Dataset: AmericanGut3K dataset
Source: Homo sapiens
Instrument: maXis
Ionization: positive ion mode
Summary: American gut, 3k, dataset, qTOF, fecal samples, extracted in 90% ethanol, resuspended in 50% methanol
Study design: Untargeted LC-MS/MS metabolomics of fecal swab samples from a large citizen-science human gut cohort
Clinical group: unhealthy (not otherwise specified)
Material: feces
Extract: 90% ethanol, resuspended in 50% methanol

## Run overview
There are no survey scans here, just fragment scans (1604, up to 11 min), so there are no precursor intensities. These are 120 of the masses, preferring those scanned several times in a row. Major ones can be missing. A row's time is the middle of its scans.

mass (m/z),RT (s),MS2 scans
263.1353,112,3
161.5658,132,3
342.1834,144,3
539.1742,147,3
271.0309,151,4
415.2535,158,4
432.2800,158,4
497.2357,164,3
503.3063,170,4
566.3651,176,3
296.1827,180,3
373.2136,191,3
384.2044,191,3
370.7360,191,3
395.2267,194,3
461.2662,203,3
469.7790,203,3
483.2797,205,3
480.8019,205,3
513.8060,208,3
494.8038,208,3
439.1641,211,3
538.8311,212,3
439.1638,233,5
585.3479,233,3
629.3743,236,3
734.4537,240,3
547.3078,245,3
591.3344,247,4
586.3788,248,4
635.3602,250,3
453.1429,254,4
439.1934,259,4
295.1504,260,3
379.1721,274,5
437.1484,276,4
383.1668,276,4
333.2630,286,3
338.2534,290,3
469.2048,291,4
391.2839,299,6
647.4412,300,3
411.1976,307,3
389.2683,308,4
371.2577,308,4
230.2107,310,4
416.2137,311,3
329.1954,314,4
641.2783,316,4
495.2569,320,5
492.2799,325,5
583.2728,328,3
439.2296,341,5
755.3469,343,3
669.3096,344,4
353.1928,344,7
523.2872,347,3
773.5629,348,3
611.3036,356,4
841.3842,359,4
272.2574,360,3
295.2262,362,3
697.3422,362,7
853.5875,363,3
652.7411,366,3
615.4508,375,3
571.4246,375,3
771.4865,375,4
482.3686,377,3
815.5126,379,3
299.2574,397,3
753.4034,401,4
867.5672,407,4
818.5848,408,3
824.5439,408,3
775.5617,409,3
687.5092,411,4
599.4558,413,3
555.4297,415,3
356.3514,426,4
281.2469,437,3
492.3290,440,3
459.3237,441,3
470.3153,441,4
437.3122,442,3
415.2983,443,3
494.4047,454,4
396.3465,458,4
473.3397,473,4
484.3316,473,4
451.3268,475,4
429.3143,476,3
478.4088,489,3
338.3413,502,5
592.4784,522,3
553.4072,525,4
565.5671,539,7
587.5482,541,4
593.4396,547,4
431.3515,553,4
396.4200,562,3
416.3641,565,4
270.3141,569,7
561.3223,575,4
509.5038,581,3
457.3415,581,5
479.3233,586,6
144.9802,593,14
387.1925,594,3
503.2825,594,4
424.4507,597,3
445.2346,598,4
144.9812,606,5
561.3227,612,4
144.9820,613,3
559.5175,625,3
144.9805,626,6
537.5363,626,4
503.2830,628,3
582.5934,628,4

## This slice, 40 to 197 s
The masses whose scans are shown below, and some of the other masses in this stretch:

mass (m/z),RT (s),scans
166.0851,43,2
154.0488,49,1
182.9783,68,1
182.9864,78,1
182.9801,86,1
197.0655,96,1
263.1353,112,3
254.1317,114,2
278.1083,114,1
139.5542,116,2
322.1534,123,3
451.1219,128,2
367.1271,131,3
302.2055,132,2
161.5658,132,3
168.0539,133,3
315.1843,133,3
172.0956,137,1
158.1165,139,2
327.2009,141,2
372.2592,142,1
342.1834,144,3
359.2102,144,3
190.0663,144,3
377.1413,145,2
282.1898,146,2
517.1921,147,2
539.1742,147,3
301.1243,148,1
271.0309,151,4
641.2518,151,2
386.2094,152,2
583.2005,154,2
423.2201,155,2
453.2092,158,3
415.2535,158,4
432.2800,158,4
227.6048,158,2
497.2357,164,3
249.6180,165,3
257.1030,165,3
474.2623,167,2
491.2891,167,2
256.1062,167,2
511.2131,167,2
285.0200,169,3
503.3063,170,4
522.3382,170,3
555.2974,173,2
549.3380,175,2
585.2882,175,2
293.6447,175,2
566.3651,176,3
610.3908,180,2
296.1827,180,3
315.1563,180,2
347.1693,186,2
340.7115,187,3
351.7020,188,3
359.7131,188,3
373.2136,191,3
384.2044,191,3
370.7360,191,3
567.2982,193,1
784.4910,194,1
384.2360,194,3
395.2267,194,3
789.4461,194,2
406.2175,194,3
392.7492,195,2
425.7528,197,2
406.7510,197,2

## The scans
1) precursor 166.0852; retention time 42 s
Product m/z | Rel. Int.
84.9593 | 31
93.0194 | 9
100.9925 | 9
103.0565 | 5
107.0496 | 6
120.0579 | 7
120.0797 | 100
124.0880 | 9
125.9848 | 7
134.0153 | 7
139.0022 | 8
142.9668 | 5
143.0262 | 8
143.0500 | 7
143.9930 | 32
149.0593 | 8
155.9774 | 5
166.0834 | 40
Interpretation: Likely Phenylalanine, NC(Cc1ccccc1)C(=O)O (C9H11NO2, [M+H]+). (p = 0.85).
Peaks: 107.0496 = C7H7O+; 120.0797 = C8H10N+ phenylalanine immonium; 149.0593 = C9H9O2+
Possible structures for C9H11NO2 [M+H]+ (probability): 85% Phenylalanine, NC(Cc1ccccc1)C(=O)O; 15% something else

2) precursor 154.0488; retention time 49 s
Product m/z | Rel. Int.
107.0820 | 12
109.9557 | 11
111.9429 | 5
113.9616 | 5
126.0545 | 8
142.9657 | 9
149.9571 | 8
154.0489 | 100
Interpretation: Ion formula probably C7H8NO3+. This scan alone may not settle the call.

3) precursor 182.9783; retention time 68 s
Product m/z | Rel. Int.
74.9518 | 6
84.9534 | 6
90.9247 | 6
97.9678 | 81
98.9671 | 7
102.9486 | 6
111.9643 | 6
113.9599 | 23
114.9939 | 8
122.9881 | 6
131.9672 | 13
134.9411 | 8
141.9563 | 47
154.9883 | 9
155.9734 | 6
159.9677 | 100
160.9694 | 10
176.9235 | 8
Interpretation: Reads as inorganic or metal-containing ion. This scan alone may not settle the call. (p = 0.78)

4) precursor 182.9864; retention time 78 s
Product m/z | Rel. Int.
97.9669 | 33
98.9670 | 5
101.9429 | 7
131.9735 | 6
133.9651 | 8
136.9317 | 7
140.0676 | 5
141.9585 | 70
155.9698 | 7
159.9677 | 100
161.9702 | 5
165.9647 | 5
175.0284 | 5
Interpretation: Probably not a sample metabolite as such: iron adduct ion, FeC5H7N2O2+. (p = 0.70)

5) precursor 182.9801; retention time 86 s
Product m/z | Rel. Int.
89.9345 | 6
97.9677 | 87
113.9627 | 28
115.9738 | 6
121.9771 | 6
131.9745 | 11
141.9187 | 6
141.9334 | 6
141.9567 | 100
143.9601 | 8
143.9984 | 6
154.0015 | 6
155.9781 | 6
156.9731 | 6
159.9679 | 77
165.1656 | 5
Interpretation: Reads as inorganic or metal-containing ion. (p = 0.80)

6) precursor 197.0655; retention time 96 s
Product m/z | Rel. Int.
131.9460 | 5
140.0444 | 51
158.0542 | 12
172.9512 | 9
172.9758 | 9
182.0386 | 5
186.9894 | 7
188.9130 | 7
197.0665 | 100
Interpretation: Tentatively 1,7-dimethyluric acid, Cn1c(=O)[nH]c2[nH]c(=O)n(C)c2c1=O or a related isomer (C7H8N4O3, [M+H]+). This scan alone may not settle the call. (p = 0.57).
Peaks: 140.0444 = C5H6N3O2+; 197.0665 = C7H9N4O3+ precursor
Possible structures for C7H8N4O3 [M+H]+ (probability): 35% 1,7-dimethyluric acid, Cn1c(=O)[nH]c2[nH]c(=O)n(C)c2c1=O; 13% 1,9-dimethyluric acid, Cn1c(=O)[nH]c2c([nH]c(=O)n2C)c1=O; 52% something else

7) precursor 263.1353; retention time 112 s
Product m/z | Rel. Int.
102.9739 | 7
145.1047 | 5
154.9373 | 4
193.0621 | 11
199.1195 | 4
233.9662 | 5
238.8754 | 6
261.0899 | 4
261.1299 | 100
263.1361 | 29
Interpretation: Ion formula probably C12H20N2NaO3+. Another ion of the same compound would help confirm this.

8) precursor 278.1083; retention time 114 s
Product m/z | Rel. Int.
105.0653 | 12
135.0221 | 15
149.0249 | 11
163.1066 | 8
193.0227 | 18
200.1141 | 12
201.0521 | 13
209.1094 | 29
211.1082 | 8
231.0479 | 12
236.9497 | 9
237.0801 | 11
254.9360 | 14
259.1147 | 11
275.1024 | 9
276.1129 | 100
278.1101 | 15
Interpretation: Small ions: 163.1066 C6H15N2O3+, 105.0653 C3H9N2O2+. No formula scored well. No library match.

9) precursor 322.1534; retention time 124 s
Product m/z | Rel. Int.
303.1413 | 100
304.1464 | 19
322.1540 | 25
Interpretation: Ion formula probably C19H20N3O2+. This scan alone may not settle the call.

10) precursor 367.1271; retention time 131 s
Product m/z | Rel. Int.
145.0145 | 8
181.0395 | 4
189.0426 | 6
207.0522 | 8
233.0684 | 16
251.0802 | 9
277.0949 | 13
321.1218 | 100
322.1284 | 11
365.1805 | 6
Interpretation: Ion C20H19N2O5+, likely [M+H]+ of C20H18N2O5; structure open. This scan alone may not settle the call. (p = 0.71).
Peaks: 233.0684 = C12H11NO4+•; 251.0802 = C15H11N2O2+; 277.0949 = C17H13N2O2+; 321.1218 = C19H17N2O3+

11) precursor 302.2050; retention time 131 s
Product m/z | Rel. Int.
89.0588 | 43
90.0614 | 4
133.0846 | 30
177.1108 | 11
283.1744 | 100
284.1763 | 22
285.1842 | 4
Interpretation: Probably not a sample metabolite as such: magnesium adduct ion, MgC16H31O2Na+. (p = 0.53)

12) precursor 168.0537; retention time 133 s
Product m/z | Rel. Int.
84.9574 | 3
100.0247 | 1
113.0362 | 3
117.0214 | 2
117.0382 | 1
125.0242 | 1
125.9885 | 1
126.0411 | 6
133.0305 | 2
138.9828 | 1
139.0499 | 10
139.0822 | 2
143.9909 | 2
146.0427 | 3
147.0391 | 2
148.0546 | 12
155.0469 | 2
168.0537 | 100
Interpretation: Small ions: 139.0499 C6H7N2O2+. No formula scored well. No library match.

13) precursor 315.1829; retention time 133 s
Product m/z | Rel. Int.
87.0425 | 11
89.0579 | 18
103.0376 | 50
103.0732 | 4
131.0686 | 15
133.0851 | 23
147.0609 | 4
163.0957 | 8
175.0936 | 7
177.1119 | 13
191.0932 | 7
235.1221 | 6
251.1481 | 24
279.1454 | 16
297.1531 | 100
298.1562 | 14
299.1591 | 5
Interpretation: Probably not a sample metabolite as such: magnesium adduct ion, MgC15H31O3S+. (p = 0.50)

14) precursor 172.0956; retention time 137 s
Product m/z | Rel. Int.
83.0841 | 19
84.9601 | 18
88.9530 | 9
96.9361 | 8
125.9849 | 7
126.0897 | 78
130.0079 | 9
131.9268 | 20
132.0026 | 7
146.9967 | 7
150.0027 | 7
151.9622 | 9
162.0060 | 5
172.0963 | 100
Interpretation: Composition C8H14NO3+; not identified further. This scan alone may not settle the call.

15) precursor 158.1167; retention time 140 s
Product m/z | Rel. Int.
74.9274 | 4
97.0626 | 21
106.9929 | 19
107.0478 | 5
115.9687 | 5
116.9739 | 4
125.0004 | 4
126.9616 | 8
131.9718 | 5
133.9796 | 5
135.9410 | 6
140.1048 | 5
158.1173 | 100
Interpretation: Ion formula probably C8H16NO2+. This scan alone may not settle the call.

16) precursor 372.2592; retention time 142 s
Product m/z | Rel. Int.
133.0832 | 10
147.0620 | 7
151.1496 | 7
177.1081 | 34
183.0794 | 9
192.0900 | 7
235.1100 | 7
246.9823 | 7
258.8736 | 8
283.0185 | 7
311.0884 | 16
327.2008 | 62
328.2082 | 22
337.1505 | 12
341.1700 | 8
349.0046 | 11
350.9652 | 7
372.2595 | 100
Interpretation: Mass differences fit C2H7N to 327.2008. No formula scored well. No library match.

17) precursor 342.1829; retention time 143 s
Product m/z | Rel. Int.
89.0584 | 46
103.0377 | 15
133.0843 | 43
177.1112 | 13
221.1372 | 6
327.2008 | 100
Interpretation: Probably not a sample metabolite as such: magnesium adduct ion, MgC18H28N3S+. (p = 0.64)

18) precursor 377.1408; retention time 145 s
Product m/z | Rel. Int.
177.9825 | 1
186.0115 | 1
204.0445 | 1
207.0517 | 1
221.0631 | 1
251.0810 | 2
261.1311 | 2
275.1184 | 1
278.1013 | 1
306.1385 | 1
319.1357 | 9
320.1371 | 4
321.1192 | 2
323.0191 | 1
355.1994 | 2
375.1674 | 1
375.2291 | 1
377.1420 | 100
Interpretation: Ion formula probably C14H26NaO10+. This scan alone may not settle the call.

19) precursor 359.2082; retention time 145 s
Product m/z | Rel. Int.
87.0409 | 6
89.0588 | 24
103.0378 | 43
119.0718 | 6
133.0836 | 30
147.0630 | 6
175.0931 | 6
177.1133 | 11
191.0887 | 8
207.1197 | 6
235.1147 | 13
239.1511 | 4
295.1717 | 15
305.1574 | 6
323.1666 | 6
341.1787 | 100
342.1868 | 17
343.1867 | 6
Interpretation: Probably not a sample metabolite as such: magnesium adduct ion, MgC17H35O4S+. (p = 0.81)

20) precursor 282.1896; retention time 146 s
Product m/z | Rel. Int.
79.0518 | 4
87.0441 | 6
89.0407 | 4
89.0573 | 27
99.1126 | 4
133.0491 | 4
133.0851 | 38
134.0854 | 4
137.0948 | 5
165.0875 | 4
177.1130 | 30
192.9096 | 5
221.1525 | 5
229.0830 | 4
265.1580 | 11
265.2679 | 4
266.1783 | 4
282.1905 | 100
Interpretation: Ion formula probably C12H28NO6+. This scan alone may not settle the call.

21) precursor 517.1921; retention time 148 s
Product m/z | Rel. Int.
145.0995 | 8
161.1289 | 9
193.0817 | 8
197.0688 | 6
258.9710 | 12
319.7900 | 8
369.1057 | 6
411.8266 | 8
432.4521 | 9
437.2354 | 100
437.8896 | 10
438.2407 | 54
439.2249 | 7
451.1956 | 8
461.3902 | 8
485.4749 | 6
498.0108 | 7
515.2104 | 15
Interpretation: Ion formula probably C18H38NaO13S+. Another ion of the same compound would help confirm this. (p = 0.60).
Peaks: 437.2354 = C18H38NaO10+

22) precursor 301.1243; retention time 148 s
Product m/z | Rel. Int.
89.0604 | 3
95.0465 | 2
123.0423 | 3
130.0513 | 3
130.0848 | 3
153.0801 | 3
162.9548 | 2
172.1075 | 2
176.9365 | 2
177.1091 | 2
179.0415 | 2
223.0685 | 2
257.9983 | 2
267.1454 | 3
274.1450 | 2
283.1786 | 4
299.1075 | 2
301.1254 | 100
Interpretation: Ion formula probably C12H22NaO7+. Another ion of the same compound would help confirm this.

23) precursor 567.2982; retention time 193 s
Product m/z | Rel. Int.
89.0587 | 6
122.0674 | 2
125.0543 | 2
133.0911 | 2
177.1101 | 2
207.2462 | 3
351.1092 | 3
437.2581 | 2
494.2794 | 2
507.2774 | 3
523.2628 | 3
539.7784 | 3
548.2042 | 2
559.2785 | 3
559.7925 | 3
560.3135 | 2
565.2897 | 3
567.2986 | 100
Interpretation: Ion formula probably C24H48NaO13+. Another ion of the same compound would help confirm this.

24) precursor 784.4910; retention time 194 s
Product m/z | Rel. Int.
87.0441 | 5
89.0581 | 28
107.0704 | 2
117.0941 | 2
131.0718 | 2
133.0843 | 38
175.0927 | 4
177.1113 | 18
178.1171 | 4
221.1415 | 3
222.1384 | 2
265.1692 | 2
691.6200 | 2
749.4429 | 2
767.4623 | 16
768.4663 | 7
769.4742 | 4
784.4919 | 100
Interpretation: Ion formula probably C34H74NO18+. This scan alone may not settle the call.

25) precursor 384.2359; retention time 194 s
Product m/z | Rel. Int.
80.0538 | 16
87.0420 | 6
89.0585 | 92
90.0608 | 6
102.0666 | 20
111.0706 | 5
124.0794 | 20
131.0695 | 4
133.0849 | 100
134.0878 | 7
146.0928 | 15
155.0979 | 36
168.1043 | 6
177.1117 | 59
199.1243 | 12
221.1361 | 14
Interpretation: Ion formula probably C20H34NO6+. This scan alone may not settle the call. (p = 0.84).
Peaks: 89.0585 = C4H9O2+; 131.0695 = C6H11O3+; 133.0849 = C6H13O3+

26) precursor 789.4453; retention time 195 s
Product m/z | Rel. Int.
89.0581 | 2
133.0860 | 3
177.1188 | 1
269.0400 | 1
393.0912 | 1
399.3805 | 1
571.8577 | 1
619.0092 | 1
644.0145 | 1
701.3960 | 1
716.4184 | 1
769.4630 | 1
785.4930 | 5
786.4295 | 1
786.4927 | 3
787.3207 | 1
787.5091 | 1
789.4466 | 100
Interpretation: Ion formula probably C34H70NaO18+. Another ion of the same compound would help confirm this.

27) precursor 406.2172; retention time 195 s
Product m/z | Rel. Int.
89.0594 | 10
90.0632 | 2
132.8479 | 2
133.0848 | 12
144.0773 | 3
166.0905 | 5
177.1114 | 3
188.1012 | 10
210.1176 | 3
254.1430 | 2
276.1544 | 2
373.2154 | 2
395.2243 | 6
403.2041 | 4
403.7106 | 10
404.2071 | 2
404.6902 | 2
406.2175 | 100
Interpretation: Probably not a sample metabolite as such: magnesium adduct ion, MgC16H35N4O4Cl+. (p = 0.51)

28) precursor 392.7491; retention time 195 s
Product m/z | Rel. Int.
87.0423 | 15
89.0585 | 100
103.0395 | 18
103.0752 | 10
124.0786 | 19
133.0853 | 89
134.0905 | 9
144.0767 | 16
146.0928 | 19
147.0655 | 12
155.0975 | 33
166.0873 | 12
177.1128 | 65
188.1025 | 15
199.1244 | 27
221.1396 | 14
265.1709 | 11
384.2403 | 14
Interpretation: Small ions: 103.0395 C4H7O3+, 89.0585 C4H9O2+. Often a marker: 89.0585 (polyethylene glycol unit); isomers are possible. No formula scored well. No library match.

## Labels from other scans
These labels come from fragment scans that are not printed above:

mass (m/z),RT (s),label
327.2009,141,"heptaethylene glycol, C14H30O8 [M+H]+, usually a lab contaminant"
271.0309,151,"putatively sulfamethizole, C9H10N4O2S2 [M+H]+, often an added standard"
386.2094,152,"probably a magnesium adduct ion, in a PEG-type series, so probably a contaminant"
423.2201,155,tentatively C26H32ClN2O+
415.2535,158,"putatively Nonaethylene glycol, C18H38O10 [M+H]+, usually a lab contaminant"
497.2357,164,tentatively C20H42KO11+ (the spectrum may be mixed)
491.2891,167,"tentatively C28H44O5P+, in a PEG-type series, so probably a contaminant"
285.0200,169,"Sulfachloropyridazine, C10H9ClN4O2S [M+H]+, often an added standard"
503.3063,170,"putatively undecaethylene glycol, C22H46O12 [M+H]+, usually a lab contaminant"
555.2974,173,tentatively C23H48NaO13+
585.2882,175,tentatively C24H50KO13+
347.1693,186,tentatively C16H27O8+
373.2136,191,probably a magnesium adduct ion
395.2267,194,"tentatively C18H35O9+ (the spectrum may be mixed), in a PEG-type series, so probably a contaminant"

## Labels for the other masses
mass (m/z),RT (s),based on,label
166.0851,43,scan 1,"likely Phenylalanine, C9H11NO2 [M+H]+"
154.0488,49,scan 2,tentatively C7H8NO3+
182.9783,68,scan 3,probably an inorganic or metal-containing ion
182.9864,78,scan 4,probably an iron adduct ion
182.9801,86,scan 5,probably an inorganic or metal-containing ion
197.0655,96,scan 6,"tentatively 1,7-dimethyluric acid or an isomer, C7H8N4O3 [M+H]+"
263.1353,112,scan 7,tentatively C12H20N2NaO3+
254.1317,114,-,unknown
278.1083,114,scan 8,unknown
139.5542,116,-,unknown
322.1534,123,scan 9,tentatively C19H20N3O2+
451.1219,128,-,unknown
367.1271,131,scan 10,probably C20H18N2O5 [M+H]+
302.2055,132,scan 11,probably a magnesium adduct ion
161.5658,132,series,"probably an ethoxylated polymer, in a series with steps of C2H4O"
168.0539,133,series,"probably an ethoxylated polymer, in a series with steps of C2H4O"
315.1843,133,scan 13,"probably a magnesium adduct ion, in a PEG-type series, so probably a contaminant"
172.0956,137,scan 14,probably C8H14NO3+
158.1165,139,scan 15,tentatively C8H16NO2+
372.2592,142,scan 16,unknown
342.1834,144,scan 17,"probably a magnesium adduct ion, in a PEG-type series, so probably a contaminant"
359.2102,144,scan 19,"probably a magnesium adduct ion, in a PEG-type series, so probably a contaminant"
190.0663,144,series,"probably an ethoxylated polymer, in a series with steps of C2H4O"
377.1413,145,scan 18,tentatively C14H26NaO10+
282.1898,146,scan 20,tentatively C12H28NO6+
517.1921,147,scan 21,tentatively C18H38NaO13S+
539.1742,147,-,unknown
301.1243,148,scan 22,tentatively C12H22NaO7+
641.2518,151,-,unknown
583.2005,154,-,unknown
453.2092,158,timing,"probably [M+K]+ of the molecule that gives 415.2535 (putatively Nonaethylene glycol), usually a lab contaminant"
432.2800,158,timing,"probably [M+NH4]+ of the molecule that gives 415.2535 (putatively Nonaethylene glycol), usually a lab contaminant"
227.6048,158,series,"probably an ethoxylated polymer, in a series with steps of C2H4O"
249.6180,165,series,"probably an ethoxylated polymer, in a series with steps of C2H4O"
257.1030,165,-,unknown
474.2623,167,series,"probably an ethoxylated polymer, in a series with steps of C2H4O"
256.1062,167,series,"probably an ethoxylated polymer, in a series with steps of C2H4O"
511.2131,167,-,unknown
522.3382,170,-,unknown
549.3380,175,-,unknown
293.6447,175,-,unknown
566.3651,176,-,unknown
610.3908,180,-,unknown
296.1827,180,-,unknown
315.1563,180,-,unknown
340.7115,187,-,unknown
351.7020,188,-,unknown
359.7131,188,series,"probably an ethoxylated polymer, in a series with steps of C2H4O"
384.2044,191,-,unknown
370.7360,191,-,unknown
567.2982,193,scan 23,tentatively C24H48NaO13+
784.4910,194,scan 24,tentatively C34H74NO18+
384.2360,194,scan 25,tentatively C20H34NO6+
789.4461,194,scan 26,tentatively C34H70NaO18+
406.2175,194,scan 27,probably a magnesium adduct ion
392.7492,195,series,"probably an ethoxylated polymer, in a series with steps of C2H4O"
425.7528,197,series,"probably an ethoxylated polymer, in a series with steps of C2H4O"
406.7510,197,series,"probably an ethoxylated polymer, in a series with steps of C2H4O"

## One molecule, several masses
- At 158 s, 3 masses probably come from one molecule, putatively Nonaethylene glycol (C18H38O10), usually a lab contaminant: 415.2535 [M+H]+, 432.2800 [M+NH4]+ and 453.2092 [M+K]+.